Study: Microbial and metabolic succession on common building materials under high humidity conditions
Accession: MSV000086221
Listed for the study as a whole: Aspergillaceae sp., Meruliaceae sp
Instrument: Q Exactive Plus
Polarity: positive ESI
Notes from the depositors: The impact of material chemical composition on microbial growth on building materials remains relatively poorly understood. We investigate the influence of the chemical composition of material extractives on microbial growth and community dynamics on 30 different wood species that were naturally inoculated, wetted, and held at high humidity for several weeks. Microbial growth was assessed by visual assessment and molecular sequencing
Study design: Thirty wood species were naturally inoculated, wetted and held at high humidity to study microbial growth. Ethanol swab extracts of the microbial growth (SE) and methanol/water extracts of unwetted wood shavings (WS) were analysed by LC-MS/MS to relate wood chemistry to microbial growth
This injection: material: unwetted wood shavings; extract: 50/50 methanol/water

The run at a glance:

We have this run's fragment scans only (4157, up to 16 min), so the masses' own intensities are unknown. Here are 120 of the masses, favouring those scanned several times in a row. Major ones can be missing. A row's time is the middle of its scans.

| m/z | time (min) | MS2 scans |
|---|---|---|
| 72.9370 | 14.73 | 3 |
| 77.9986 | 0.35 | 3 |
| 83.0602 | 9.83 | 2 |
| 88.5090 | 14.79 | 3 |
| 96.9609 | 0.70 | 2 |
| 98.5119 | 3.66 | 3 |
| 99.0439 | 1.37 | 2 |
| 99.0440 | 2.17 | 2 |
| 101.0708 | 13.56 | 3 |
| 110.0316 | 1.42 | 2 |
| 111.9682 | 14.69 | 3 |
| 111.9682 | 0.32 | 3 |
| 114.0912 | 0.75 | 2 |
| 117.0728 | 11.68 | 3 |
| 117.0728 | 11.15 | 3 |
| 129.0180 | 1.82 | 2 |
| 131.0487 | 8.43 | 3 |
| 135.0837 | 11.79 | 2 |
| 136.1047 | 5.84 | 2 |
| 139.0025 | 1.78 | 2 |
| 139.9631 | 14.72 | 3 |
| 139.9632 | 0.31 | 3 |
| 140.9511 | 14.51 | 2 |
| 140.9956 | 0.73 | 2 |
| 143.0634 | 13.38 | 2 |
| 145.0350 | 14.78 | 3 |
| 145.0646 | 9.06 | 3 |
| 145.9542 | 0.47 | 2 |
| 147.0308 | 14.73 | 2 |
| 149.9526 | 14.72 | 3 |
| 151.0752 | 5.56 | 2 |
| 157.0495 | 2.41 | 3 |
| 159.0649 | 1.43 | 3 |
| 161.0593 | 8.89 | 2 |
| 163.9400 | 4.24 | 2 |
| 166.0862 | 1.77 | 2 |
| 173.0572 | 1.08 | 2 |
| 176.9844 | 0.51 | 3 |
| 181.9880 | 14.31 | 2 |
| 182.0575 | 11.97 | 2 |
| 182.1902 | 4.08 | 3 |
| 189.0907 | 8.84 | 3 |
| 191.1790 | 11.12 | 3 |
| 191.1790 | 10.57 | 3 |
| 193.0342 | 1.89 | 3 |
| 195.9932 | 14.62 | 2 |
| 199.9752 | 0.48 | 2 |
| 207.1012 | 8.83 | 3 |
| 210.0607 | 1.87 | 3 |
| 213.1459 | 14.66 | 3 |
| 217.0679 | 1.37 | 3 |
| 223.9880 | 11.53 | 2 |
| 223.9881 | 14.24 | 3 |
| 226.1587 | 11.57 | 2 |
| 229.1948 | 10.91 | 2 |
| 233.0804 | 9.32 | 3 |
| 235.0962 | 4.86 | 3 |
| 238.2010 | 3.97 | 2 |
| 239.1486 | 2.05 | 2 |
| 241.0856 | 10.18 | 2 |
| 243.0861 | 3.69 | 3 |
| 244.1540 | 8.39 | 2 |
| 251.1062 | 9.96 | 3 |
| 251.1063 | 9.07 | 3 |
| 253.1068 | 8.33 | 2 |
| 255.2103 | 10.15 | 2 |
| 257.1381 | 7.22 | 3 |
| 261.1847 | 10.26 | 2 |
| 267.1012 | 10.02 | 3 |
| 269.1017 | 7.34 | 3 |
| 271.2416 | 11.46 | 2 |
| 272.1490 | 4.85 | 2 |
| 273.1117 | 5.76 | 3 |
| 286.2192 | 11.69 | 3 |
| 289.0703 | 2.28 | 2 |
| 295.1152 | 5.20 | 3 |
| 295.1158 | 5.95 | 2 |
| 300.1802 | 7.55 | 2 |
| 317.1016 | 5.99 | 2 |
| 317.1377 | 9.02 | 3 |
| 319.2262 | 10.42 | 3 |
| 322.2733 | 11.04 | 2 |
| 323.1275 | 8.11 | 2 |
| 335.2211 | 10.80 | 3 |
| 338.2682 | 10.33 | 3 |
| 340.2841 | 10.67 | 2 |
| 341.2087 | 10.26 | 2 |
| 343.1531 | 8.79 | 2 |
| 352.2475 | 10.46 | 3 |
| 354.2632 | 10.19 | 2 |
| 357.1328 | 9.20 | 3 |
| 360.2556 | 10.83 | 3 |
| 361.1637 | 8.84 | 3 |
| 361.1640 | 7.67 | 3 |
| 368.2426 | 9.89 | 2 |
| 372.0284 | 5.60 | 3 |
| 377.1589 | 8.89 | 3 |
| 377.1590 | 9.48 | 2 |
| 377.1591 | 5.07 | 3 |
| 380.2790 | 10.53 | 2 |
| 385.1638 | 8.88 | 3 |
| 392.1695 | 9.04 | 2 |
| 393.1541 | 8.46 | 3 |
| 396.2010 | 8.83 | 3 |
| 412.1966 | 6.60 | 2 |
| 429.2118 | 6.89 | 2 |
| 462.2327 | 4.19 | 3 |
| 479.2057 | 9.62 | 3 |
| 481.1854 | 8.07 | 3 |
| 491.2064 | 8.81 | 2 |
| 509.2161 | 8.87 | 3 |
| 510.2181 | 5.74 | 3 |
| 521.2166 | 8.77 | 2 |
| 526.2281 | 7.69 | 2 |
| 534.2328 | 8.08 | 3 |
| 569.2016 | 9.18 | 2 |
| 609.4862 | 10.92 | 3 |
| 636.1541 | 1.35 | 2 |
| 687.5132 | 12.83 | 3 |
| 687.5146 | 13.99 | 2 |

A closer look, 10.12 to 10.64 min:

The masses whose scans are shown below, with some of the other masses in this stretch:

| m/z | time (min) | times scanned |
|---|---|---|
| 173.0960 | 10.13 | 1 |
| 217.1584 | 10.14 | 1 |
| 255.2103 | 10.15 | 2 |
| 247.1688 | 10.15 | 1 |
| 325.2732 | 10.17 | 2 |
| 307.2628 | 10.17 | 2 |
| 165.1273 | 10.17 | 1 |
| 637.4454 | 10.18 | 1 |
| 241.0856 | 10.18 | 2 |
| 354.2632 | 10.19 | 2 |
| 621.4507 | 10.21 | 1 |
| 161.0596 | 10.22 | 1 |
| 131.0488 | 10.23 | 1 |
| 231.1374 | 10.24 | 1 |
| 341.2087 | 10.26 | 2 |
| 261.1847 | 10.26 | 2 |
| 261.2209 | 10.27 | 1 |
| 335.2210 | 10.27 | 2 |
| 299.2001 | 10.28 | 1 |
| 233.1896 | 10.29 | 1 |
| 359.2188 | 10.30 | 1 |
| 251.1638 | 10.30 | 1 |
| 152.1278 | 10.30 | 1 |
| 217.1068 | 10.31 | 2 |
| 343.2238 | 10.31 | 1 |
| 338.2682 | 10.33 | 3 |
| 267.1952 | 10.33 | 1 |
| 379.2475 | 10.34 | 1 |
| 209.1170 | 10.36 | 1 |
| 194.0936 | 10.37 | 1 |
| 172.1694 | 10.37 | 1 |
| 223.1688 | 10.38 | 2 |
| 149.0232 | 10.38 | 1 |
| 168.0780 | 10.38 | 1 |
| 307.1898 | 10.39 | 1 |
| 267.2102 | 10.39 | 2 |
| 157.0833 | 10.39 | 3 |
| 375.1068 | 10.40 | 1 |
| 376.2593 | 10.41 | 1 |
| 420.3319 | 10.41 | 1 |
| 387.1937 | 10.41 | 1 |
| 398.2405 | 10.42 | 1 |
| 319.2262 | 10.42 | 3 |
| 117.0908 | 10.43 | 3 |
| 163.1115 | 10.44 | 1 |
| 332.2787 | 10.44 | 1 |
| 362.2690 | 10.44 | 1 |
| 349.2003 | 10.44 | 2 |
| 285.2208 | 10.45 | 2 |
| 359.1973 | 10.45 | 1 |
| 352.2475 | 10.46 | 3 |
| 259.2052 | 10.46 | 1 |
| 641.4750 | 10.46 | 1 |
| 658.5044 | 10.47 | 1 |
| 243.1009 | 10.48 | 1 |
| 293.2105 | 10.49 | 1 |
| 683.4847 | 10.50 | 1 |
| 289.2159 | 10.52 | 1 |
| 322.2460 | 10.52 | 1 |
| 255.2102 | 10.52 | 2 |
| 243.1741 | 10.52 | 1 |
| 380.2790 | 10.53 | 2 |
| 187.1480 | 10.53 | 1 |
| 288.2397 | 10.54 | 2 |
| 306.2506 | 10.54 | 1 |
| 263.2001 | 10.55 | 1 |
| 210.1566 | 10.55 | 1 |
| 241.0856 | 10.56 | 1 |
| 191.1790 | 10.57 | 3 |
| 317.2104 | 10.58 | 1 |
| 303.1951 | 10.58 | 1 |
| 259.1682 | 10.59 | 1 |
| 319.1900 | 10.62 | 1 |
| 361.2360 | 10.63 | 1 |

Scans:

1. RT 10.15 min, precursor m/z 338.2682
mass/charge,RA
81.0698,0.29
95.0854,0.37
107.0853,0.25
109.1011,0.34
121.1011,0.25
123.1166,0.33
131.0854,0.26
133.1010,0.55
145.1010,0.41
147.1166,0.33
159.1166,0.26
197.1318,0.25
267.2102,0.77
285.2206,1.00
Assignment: Best ion formula, uncertain: C20H36NO3+. Confidence 0.78.

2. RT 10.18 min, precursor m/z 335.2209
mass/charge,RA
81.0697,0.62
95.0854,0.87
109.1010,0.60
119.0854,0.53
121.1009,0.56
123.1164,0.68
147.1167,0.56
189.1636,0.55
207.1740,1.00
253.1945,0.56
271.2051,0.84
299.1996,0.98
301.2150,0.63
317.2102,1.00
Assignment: Ion formula C20H31O4+; adduct and structure open. Confidence 1.00.

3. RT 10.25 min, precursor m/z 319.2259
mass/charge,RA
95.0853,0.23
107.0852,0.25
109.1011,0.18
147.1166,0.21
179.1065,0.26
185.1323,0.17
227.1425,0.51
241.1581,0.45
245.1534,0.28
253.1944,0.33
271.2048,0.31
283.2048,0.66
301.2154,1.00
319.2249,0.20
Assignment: Ion formula C20H31O3+; adduct and structure open. Confidence 1.00.

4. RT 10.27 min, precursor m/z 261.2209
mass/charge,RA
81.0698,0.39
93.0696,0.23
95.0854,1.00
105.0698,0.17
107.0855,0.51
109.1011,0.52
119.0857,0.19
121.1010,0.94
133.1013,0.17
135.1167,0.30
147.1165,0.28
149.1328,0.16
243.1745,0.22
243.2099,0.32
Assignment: Ion formula C18H29O+; adduct and structure open. Confidence 1.00.

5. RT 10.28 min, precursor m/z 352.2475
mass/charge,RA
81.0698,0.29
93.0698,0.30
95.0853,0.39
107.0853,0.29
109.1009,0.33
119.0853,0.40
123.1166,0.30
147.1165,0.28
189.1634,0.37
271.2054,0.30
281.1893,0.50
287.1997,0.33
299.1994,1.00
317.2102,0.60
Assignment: Likely formula C20H30O4 ([M+NH4]+, ion C20H34NO4+). Confidence 0.99.

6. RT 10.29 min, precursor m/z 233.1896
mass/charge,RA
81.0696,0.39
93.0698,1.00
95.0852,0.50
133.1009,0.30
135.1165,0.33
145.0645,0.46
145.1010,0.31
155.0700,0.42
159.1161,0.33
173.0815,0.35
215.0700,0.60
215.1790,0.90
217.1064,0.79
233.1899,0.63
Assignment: Ion formula C16H25O+; adduct and structure open. Confidence 1.00.

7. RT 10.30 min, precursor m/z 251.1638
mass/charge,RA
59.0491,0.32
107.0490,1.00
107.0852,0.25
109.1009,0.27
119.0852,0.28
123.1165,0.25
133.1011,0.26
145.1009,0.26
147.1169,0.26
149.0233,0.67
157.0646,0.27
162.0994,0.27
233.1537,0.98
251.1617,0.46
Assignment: Likely formula C15H22O3 ([M+H]+, ion C15H23O3+). Confidence 0.94.

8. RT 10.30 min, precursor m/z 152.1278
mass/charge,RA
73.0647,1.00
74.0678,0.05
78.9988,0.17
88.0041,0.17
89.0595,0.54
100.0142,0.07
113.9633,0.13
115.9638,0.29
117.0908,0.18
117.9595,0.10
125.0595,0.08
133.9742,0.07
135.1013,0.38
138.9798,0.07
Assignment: Losses from the precursor: NH3 to 135.1013, H2O + NH3 to 117.0908. [M+NH4]+ of C6H14O3; best candidate, uncertain: 2-(2-Ethoxyethoxy)ethanol, CCOCCOCCO. Confidence 0.67.
Chance of each structure for C6H14O3 [M+NH4]+:
  2-(2-Ethoxyethoxy)ethanol, CCOCCOCCO 67%
  other 33%

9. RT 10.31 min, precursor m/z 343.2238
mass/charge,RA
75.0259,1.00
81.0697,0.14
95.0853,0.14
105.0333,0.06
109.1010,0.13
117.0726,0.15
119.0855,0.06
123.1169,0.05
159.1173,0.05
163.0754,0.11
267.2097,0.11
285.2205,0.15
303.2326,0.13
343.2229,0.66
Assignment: Best ion formula, uncertain: C20H32NaO3+. This ion alone may not settle the call.

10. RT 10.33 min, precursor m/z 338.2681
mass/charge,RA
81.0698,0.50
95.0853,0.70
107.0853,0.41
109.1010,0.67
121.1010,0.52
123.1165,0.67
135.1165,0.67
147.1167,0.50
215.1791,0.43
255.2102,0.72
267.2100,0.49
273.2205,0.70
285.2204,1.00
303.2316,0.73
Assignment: Likely formula C20H32O3 ([M+NH4]+, ion C20H36NO3+). Confidence 0.92.

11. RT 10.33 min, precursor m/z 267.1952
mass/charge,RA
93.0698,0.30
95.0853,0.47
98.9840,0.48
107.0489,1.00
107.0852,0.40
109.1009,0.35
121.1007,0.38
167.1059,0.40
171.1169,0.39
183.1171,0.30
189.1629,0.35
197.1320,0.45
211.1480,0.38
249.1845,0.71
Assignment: Ion formula C16H27O3+; adduct and structure open. Confidence 1.00.

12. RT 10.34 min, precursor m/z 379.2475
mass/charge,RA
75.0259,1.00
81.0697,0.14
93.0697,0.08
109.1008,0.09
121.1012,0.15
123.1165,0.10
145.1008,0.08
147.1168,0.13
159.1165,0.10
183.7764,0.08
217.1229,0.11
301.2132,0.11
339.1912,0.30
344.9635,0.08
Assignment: Likely formula C22H34O5 ([M+H]+, ion C22H35O5+). Much of the strong signal is not assigned to this ion.

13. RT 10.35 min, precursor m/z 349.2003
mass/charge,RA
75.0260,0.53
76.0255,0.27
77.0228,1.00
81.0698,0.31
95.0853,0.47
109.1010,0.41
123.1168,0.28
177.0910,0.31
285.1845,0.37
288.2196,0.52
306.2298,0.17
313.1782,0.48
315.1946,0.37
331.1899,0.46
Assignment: Losses from the precursor: H2O to 331.1899, 2 H2O to 313.1782, CH2O2 + H2O to 285.1845. Likely formula C20H28O5 ([M+H]+, ion C20H29O5+). Confidence 0.72.

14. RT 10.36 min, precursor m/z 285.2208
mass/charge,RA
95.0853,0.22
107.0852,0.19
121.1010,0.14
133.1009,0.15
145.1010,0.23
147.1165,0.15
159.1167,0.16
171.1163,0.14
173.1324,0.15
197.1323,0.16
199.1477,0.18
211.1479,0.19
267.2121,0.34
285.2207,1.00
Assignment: Ion formula C20H29O+; adduct and structure open. Confidence 1.00.

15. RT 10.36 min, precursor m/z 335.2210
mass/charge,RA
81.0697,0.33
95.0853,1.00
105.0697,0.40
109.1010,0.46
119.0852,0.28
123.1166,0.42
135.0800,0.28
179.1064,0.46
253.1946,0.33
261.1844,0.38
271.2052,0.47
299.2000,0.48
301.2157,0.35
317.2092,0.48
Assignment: Losses from the precursor: 2 H2O to 299.2000, CH2O2 + H2O to 271.2052. Likely formula C20H30O4 ([M+H]+, ion C20H31O4+). Confidence 0.73.

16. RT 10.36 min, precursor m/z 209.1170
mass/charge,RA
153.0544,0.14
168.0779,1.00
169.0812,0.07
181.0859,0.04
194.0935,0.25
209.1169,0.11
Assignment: Ion formula C12H17O3+; adduct and structure open. Confidence 1.00.

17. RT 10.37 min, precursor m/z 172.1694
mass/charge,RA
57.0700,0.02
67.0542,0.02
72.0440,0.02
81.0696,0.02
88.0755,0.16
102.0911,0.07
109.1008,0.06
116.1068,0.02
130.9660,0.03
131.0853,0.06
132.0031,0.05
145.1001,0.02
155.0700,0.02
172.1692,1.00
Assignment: Likely formula C10H21NO ([M+H]+, ion C10H22NO+). Confidence 0.95.
Chance of each structure for C10H21NO [M+H]+:
  Decanamide, CCCCCCCCCC(N)=O 23%
  other 77%

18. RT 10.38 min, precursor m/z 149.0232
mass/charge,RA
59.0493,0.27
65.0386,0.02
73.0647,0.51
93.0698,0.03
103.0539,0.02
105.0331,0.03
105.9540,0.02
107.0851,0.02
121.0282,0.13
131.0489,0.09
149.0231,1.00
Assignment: Losses from the precursor: CO to 121.0282. Ion formula C8H5O3+; adduct and structure open. Possibly formed in the source.

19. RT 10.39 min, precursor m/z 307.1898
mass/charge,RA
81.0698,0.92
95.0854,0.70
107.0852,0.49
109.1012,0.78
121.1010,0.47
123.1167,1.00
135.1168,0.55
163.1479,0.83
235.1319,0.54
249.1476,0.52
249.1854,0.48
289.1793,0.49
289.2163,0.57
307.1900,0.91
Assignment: Ion formula C18H27O4+; adduct and structure open. Confidence 0.98.

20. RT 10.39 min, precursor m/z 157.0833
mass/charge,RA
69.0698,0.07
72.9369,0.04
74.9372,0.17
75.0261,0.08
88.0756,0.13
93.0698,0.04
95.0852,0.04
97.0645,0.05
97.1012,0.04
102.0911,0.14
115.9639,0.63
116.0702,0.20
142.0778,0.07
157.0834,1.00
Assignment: Best ion formula, uncertain: C6H14NaO3+. A better scan would help confirm this. Much of the strong signal is not assigned to this ion.

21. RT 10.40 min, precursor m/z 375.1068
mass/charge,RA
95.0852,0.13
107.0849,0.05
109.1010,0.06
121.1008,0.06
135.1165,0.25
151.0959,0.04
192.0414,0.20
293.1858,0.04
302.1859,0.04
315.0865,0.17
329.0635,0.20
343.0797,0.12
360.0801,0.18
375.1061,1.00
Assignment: Losses from the precursor: CH4O to 343.0797, C2H4O2 to 315.0865. Likely formula C19H18O8 ([M+H]+, ion C19H19O8+). Confidence 0.95.

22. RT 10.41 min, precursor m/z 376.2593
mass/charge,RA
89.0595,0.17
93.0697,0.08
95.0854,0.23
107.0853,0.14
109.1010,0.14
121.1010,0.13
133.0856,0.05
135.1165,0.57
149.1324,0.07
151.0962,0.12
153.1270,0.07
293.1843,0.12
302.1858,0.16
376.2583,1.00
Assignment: Ion formula C21H34N3O3+; adduct and structure open. Confidence 0.99.

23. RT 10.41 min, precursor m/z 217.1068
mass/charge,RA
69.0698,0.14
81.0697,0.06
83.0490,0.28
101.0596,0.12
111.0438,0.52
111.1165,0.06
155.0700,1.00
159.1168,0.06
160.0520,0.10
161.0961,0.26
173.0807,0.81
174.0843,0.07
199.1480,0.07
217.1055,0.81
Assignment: [M+H]+ of C10H16O5; a weak lead is Lactone G (AA-DEG), O=C1CCCCC(=O)OCCOCCO1 or something close to it. Confidence 0.64.
Chance of each structure:
  Lactone G (AA-DEG), O=C1CCCCC(=O)OCCOCCO1 as [M+H]+ 45%
  bis(2-hydroxyethyl) hexanedioate, O=C(CCCCC(=O)OCCO)OCCO as [M+H-H2O]+ 7%
  6-[2-(2-hydroxyethoxy)ethoxy]-6-oxohexanoic acid, O=C(O)CCCCC(=O)OCCOCCO as [M+H-H2O]+ 6%
  other 42%

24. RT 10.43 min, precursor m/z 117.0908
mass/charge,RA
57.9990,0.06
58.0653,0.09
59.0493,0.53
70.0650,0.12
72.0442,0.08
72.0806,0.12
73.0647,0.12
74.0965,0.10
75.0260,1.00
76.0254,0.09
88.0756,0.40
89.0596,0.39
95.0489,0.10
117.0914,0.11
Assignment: Possibly a dimer of the ion at 59.0493. Losses from the precursor: C2H4 to 89.0596. Low-mass fragments fit 89.0596 C4H9O2+, 88.0756 C4H10NO+, 72.0806 C4H10N+, 70.0650 C4H8N+, 59.0493 C3H7O+. Commonly read as 89.0596 (polyethylene glycol unit), though other structures fit. No formula scored well. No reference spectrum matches.

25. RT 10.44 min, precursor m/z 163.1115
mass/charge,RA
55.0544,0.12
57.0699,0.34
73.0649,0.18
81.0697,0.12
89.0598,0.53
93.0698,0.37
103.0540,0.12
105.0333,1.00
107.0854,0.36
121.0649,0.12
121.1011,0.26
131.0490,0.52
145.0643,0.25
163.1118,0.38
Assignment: Ion formula C11H15O+; adduct and structure open. Confidence 1.00.

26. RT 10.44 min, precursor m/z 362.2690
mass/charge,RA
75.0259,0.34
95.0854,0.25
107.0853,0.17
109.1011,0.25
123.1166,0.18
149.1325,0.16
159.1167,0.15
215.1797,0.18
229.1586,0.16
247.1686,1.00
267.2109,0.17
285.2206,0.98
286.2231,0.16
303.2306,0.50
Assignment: Best ion formula, uncertain: C22H36NO3+. Confidence 0.84.

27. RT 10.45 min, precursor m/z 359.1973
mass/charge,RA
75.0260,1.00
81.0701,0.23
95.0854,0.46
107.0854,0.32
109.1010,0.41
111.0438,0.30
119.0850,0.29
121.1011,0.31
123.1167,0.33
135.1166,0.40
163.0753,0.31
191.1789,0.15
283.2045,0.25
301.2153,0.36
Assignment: Low-mass fragments fit 135.1166 C10H15+, 123.1167 C9H15+, 109.1010 C8H13+, 107.0854 C8H11+, 95.0854 C7H11+. No formula scored well. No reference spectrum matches.

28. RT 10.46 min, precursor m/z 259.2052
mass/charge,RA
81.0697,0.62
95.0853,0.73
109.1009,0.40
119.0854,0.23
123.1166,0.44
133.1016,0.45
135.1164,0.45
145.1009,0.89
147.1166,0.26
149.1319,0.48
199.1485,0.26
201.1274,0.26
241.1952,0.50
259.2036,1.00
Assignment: Ion formula C18H27O+; adduct and structure open. Confidence 1.00.

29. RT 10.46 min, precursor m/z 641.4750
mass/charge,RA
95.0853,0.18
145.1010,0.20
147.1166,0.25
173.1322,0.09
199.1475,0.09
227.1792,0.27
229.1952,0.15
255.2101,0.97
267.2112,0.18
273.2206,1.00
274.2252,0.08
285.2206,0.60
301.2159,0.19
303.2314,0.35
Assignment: Low-mass fragments fit 173.1322 C13H17+, 147.1166 C11H15+, 145.1010 C11H13+, 95.0853 C7H11+. No formula scored well. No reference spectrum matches.

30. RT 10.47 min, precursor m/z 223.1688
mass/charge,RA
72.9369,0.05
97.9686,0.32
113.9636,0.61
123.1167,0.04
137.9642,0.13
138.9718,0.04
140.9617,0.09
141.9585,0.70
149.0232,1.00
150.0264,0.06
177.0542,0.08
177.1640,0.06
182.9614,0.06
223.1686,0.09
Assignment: Ion formula C14H23O2+; adduct and structure open. A better scan would help confirm this. Much of the strong signal is not assigned to this ion.

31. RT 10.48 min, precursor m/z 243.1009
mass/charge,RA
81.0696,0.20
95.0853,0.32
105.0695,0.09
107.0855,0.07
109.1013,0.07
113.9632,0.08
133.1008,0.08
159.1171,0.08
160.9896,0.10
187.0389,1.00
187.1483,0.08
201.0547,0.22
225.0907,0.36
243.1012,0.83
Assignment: Ion formula C15H15O3+; adduct and structure open. Confidence 1.00.

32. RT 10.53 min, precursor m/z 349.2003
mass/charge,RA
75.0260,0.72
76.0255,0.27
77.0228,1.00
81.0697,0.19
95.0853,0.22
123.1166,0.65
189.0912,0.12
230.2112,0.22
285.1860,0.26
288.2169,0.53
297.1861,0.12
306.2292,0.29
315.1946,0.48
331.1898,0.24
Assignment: Ion formula C20H29O5+; adduct and structure open. Confidence 0.99.

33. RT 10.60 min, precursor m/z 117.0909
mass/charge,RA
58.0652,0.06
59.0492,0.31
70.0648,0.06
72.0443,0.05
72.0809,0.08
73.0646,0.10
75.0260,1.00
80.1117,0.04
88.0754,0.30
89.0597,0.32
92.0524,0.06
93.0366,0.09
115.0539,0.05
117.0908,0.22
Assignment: Losses from the precursor: C2H4 to 89.0597. Best ion formula, uncertain: C6H13O2+. Possibly formed in the source.

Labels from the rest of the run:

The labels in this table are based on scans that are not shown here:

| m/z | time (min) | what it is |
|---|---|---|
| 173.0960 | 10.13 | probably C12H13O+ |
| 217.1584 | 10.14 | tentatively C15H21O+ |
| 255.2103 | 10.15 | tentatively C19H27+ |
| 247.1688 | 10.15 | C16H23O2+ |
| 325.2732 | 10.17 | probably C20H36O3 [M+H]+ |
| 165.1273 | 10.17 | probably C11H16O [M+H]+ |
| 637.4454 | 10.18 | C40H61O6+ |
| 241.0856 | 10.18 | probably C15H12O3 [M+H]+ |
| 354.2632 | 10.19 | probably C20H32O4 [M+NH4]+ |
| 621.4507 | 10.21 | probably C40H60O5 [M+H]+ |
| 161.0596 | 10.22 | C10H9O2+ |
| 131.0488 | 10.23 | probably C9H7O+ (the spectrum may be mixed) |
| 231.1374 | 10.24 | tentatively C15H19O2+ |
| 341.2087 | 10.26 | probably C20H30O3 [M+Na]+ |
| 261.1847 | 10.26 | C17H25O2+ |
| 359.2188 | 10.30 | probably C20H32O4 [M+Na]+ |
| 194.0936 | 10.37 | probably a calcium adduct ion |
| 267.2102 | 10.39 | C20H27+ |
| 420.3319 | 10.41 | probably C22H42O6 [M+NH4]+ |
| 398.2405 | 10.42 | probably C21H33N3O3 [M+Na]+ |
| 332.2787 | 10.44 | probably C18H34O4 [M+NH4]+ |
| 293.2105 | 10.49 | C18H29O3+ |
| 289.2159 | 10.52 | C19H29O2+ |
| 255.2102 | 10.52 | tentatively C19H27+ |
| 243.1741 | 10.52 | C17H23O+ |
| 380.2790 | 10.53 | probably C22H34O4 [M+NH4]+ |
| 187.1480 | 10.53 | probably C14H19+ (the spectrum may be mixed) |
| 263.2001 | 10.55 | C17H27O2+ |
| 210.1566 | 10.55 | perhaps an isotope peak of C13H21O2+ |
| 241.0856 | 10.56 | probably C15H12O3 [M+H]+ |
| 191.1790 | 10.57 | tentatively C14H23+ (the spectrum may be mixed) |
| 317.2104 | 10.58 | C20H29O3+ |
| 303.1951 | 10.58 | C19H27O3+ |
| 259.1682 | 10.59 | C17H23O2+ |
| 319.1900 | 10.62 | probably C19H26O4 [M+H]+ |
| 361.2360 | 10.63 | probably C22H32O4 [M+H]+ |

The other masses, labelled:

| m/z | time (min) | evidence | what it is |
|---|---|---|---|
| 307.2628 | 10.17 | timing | probably [M+H-H2O]+ of the molecule that gives 325.2732 (C20H36O3) |
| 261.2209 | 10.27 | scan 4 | C18H29O+ |
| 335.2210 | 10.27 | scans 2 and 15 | probably C20H30O4 [M+H]+ |
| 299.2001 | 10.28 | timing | probably [M+H-2H2O]+ of the molecule that gives 335.2210 (C20H30O4) |
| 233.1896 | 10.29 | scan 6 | C16H25O+ |
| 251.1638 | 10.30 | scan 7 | probably C15H22O3 [M+H]+ |
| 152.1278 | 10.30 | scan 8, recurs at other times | tentatively 2-(2-Ethoxyethoxy)ethanol, C6H14O3 [M+NH4]+, usually a lab contaminant (perhaps background, or a peak's tail) |
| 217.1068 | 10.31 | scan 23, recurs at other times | tentatively Lactone G (AA-DEG) or an isomer, C10H16O5 [M+H]+, usually a lab contaminant (perhaps background, or a peak's tail) |
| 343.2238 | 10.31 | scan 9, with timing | probably [M+Na]+ of the molecule that gives 338.2682 (C20H32O3) |
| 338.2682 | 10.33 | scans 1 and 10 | probably C20H32O3 [M+NH4]+ |
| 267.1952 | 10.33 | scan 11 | C16H27O3+ |
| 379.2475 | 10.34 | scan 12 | probably C22H34O5 [M+H]+ (the spectrum may be mixed) |
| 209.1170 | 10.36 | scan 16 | C12H17O3+ |
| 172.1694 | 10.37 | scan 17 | probably C10H21NO [M+H]+ |
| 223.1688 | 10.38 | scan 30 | probably C14H23O2+ (the spectrum may be mixed) |
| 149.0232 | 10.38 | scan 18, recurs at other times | probably C8H5O3+ (perhaps background, or a peak's tail) |
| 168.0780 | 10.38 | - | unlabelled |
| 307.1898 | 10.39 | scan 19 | C18H27O4+ |
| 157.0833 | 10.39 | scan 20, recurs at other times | tentatively C6H14NaO3+ (the spectrum may be mixed) (perhaps background, or a peak's tail) |
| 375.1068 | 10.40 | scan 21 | probably C19H18O8 [M+H]+ |
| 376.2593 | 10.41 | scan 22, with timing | probably [M+H]+ of the molecule that gives 398.2405 (C21H33N3O3) |
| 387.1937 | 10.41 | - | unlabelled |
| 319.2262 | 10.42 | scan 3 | C20H31O3+ |
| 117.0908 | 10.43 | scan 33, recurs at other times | tentatively C6H13O2+ (perhaps background, or a peak's tail) |
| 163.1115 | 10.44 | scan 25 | C11H15O+ |
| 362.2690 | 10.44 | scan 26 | tentatively C22H36NO3+ |
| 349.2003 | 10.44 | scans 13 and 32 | probably C20H28O5 [M+H]+ |
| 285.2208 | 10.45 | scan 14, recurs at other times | C20H29O+ (perhaps background, or a peak's tail) |
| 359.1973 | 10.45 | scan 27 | unlabelled |
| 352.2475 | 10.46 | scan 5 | probably C20H30O4 [M+NH4]+ |
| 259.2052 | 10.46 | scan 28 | C18H27O+ |
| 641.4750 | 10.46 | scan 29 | unlabelled |
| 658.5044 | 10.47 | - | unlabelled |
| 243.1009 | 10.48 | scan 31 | C15H15O3+ |
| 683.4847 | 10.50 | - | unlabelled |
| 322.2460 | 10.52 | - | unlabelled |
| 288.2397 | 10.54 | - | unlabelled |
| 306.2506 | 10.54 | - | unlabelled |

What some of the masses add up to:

- At 10.17 min, 2 masses probably come from one molecule, C20H36O3: 325.2732 [M+H]+ and 307.2628 [M+H-H2O]+.
- At 10.27 min, 2 masses probably come from one molecule, C20H30O4: 335.2210 [M+H]+ and 299.2001 [M+H-2H2O]+.
- At 10.33 min, 2 masses probably come from one molecule, C20H32O3: 338.2682 [M+NH4]+ and 343.2238 [M+Na]+.
- At 10.42 min, 2 masses probably come from one molecule, C21H33N3O3: 398.2405 [M+Na]+ and 376.2593 [M+H]+.